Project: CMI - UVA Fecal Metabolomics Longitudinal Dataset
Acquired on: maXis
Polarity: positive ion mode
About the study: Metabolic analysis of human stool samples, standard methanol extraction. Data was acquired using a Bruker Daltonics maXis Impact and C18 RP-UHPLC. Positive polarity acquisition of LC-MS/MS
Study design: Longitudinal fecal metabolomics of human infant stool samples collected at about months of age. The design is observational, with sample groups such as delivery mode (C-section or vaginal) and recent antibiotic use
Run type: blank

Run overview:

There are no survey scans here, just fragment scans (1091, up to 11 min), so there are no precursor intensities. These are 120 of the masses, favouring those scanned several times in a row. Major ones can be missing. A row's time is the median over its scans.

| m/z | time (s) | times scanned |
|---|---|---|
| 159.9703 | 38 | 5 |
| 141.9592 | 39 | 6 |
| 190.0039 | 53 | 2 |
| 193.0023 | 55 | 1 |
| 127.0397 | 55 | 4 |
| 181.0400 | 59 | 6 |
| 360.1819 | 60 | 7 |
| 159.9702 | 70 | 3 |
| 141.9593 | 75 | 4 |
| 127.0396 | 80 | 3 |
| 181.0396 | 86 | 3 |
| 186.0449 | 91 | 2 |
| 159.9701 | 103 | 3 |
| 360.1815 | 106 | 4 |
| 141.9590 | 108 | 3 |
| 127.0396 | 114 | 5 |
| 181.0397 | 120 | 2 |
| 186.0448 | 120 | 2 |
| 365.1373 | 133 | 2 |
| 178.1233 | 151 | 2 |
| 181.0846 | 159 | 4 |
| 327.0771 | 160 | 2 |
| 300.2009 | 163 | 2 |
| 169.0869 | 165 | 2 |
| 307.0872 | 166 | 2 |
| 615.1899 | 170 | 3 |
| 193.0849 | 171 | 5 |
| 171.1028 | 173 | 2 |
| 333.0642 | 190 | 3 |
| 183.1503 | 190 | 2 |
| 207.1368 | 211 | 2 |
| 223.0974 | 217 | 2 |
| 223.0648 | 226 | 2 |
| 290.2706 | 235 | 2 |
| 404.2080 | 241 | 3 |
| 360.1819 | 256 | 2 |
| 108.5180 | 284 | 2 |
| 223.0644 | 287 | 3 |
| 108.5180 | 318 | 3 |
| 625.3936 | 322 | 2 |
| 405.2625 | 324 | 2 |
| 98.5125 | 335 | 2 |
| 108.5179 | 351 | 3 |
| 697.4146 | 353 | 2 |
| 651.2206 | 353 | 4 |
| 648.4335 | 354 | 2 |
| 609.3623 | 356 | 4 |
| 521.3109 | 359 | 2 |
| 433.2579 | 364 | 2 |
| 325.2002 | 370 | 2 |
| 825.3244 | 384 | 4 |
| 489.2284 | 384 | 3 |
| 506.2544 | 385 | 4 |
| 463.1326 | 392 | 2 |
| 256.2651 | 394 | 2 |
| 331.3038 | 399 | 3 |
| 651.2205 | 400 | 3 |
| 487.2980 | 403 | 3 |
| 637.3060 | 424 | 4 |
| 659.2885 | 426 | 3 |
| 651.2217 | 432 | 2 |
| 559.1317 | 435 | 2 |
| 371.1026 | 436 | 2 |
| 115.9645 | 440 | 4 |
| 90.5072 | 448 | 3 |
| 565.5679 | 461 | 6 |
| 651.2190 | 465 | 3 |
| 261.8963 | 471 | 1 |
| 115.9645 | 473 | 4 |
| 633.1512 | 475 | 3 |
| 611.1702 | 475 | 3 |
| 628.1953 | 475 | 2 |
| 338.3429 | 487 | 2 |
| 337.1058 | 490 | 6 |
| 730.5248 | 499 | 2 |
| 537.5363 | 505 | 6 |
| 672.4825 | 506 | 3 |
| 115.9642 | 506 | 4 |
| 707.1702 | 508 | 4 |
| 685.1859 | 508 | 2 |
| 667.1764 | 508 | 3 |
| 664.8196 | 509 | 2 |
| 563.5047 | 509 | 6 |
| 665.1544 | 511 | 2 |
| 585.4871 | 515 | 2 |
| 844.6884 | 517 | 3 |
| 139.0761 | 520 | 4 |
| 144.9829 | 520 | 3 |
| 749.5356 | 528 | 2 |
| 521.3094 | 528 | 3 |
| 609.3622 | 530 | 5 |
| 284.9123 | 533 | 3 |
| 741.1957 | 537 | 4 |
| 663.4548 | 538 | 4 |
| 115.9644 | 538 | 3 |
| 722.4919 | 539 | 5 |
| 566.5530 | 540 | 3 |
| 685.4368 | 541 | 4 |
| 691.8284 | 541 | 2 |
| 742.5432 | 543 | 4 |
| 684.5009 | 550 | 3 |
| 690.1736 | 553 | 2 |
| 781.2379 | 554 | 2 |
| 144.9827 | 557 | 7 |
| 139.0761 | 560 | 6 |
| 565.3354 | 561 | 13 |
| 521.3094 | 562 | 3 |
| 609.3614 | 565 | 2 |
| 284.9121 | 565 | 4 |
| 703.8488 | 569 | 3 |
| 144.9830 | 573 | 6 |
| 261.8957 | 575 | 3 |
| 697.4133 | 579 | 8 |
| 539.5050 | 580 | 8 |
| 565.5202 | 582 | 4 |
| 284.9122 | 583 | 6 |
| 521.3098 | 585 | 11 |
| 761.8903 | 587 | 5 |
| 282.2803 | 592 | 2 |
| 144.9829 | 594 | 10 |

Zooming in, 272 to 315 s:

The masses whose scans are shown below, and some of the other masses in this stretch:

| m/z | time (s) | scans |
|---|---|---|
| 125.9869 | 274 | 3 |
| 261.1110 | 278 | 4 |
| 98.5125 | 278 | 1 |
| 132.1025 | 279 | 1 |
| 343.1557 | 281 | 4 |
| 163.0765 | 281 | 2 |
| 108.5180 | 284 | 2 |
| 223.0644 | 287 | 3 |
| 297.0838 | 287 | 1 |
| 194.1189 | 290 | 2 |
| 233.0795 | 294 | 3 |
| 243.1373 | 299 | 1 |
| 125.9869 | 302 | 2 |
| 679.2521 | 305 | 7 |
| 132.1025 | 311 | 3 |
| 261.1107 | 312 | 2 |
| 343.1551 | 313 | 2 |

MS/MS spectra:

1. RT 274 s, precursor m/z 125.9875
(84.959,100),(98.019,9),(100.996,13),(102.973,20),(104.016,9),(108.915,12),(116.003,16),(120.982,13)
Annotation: Likely inorganic or metal-containing ion.

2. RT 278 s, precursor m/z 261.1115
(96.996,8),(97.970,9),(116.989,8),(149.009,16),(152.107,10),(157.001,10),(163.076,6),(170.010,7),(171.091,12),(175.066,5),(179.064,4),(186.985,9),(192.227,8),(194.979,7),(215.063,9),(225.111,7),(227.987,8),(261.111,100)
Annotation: Ion formula probably C13H18NaO4+. A better scan would help confirm this.

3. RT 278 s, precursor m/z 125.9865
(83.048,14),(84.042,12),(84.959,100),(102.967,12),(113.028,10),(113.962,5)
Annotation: Reads as calcium adduct ion (CaC3H4NO2+).

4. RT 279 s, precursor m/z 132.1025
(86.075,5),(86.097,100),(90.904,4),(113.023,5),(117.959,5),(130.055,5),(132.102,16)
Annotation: C6H14NO2+; most likely C6H13NO2 as [M+H]+. No structure assigned. Class: Carboxylic acids and derivatives.
Peak assignments: 86.097 C5H12N+ (CH2O2 lost) | 132.102 C6H14NO2+ precursor
Structure candidates for C6H13NO2 [M+H]+, most likely first: Isoleucine, CCC(C)C(N)C(=O)O 0.15 | Leucine, CC(C)CC(N)C(=O)O 0.05 | not listed 0.80

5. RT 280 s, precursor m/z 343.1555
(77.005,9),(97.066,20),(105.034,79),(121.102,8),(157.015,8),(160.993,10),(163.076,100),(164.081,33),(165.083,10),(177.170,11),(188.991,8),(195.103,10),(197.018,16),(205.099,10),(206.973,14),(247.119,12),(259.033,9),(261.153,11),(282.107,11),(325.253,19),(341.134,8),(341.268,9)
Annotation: Likely Di(propylene glycol) dibenzoate, CC(COCC(C)OC(=O)c1ccccc1)OC(=O)c1ccccc1 or a close isomer (C20H22O5, [M+H]+).
Peak assignments: 97.066 C6H9O+ | 105.034 C7H5O+ | 121.102 C9H13+ | 163.076 C10H11O2+ | 195.103 C11H15O3+
Structure candidates for C20H22O5 [M+H]+, most likely first: Di(propylene glycol) dibenzoate, CC(COCC(C)OC(=O)c1ccccc1)OC(=O)c1ccccc1 0.37 | 2-(2-benzoyloxypropoxy)propyl benzoate, CC(COC(=O)c1ccccc1)OCC(C)OC(=O)c1ccccc1 0.23 | 3-(3-benzoyloxypropoxy)propyl benzoate, O=C(OCCCOCCCOC(=O)c1ccccc1)c1ccccc1 0.10 | not listed 0.30

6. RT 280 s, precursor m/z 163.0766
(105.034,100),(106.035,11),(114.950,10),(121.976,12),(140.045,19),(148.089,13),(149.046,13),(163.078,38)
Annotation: Composition C10H11O2+; not identified further. A better scan would help confirm this.
Peak assignments: 105.034 C7H5O+ (C3H6O lost)
Structure candidates, most likely first: Allyl benzoate, C=CCOC(=O)c1ccccc1 as [M+H]+ 0.30 | Benzoylacetone, CC(=O)CC(=O)c1ccccc1 as [M+H]+ 0.09 | 3-hydroxypropyl benzoate, O=C(OCCCO)c1ccccc1 as [M+H-H2O]+ 0.05 | not listed 0.56

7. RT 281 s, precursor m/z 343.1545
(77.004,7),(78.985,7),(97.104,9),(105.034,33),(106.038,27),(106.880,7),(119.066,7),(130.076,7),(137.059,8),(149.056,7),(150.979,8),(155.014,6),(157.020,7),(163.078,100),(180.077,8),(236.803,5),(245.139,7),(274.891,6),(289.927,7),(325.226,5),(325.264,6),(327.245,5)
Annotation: Ion formula probably C20H23O5+. Some main peaks are unassigned, so the spectrum may be mixed.

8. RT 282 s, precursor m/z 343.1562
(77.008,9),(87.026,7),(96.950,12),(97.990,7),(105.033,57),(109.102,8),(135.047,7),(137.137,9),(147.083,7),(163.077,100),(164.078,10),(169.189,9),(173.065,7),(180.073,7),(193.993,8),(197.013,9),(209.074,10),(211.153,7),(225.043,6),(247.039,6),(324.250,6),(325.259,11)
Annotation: Ion formula probably C20H23O5+.

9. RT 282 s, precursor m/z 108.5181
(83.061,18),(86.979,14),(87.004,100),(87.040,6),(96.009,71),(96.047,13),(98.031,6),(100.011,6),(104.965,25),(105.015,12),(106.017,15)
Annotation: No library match. Formula: undetermined.

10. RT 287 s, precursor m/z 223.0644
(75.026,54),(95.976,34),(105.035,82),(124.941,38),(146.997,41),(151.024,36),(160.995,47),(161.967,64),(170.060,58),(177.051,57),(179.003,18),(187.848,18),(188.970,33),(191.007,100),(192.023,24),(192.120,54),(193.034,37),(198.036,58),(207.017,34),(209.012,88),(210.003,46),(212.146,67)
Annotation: Ion formula probably C9H19S3+. Some main peaks are unassigned, so the spectrum may be mixed.

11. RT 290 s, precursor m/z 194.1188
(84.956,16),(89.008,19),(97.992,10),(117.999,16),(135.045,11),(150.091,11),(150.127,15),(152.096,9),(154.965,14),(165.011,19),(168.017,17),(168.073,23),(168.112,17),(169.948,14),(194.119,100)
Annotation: Ion formula probably C11H16NO2+. A better scan would help confirm this. Some main peaks are unassigned, so the spectrum may be mixed.

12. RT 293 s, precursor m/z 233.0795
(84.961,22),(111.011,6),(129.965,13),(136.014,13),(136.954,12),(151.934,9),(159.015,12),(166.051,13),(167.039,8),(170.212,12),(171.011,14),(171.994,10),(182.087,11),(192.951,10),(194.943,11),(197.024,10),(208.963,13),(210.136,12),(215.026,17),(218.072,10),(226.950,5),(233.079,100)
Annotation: Ion formula probably C11H14NaO4+. A better scan would help confirm this. Some main peaks are unassigned, so the spectrum may be mixed.

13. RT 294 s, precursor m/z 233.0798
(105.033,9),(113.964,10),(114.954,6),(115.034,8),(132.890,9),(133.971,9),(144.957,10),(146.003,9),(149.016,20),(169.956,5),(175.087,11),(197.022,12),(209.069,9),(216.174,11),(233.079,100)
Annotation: Ion formula probably C11H14NaO4+. A better scan would help confirm this.

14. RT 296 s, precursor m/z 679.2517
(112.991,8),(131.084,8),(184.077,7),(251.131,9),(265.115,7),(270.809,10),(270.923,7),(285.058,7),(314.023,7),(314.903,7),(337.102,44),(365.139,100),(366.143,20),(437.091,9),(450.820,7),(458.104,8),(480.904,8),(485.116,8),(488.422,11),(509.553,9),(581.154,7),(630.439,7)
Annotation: Ion formula probably C36H35N6O8+. A better scan would help confirm this.
Peak assignments: 265.115 C8H17N4O6+ | 285.058 C8H9N6O6+ | 458.104 C29H16NO5+

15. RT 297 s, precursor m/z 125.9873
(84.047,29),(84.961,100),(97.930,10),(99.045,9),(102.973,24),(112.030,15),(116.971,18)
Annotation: Likely inorganic or metal-containing ion.

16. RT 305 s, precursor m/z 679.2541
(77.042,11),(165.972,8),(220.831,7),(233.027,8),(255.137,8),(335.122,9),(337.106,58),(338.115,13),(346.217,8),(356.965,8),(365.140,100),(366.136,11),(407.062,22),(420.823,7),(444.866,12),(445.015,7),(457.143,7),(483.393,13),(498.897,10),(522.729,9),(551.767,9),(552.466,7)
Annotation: Ion formula probably C36H35N6O8+. A better scan would help confirm this.
Peak assignments: 255.137 C17H19O2+ | 346.217 C24H28NO+ | 407.062 C19H11N4O7+

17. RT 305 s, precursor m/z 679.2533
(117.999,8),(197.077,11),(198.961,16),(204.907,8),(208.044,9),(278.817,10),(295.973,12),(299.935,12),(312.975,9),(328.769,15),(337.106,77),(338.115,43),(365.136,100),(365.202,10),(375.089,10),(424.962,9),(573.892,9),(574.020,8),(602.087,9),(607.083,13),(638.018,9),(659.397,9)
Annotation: Ion formula probably C36H35N6O8+. A better scan would help confirm this.
Peak assignments: 208.044 C6H10NO7+ | 338.115 C18H16N3O4+

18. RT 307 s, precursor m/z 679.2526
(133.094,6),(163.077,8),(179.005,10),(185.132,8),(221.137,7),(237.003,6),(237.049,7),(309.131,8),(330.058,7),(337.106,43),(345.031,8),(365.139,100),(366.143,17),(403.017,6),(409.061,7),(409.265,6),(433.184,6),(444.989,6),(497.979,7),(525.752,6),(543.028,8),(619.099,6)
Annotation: Ion formula probably C36H35N6O8+. A better scan would help confirm this.
Peak assignments: 185.132 C14H17+

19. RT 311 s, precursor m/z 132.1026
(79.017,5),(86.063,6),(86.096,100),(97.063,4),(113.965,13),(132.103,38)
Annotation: C6H14NO2+; most likely C6H13NO2 as [M+H]+. No structure assigned. Class: Carboxylic acids and derivatives.
Peak assignments: 86.096 C5H12N+ (CH2O2 lost) | 132.103 C6H14NO2+ precursor

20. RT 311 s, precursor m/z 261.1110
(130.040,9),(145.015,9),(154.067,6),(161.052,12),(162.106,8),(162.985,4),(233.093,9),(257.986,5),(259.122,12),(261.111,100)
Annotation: Composition C13H18NaO4+; not identified further. Another ion of the same compound would help confirm this.

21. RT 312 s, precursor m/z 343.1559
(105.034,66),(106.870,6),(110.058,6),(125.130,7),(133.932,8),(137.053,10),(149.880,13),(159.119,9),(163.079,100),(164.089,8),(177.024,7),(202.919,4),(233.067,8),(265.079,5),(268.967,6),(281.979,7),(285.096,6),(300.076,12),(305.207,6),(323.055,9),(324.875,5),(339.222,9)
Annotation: Ion formula probably C18H25ClN2NaO+. Some main peaks are unassigned, so the spectrum may be mixed.

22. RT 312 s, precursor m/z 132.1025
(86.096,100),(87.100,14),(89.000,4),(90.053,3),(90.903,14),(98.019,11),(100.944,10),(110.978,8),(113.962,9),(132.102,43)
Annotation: Tentatively Leucine, CC(C)CC(N)C(=O)O or a related isomer (C6H13NO2, [M+H]+). Class: Carboxylic acids and derivatives. A better scan would help confirm this.
Peak assignments: 86.096 C5H12N+ (CH2O2 lost) | 132.102 C6H14NO2+ precursor

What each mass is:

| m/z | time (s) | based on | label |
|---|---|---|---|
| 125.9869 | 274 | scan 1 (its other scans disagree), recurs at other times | probably an inorganic or metal-containing ion (perhaps background, or a peak's tail) |
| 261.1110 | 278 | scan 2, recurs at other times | tentatively C13H18NaO4+ (perhaps background, or a peak's tail) |
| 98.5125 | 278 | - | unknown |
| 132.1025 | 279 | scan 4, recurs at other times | probably C6H13NO2 [M+H]+ (perhaps background, or a peak's tail) |
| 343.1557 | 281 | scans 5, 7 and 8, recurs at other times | likely Di(propylene glycol) dibenzoate or an isomer, C20H22O5 [M+H]+, usually a lab contaminant (perhaps background, or a peak's tail) |
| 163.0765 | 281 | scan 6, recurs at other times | probably C10H11O2+ (perhaps background, or a peak's tail) |
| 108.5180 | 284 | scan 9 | unknown |
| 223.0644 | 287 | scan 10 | tentatively C9H19S3+ (the spectrum may be mixed) |
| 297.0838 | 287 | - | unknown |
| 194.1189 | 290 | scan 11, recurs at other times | tentatively C11H16NO2+ (the spectrum may be mixed) (perhaps background, or a peak's tail) |
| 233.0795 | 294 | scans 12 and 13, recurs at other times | tentatively C11H14NaO4+ (the spectrum may be mixed) (perhaps background, or a peak's tail) |
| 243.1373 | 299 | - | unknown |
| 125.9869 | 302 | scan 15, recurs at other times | probably an inorganic or metal-containing ion (perhaps background, or a peak's tail) |
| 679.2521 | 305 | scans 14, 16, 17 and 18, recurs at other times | tentatively C36H35N6O8+ (perhaps background, or a peak's tail) |
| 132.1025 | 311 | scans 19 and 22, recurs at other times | tentatively Leucine or an isomer, C6H13NO2 [M+H]+ (perhaps background, or a peak's tail) |
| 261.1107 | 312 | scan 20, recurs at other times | probably C13H18NaO4+ (perhaps background, or a peak's tail) |
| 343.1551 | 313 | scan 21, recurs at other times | tentatively C18H25ClN2NaO+ (the spectrum may be mixed) (perhaps background, or a peak's tail) |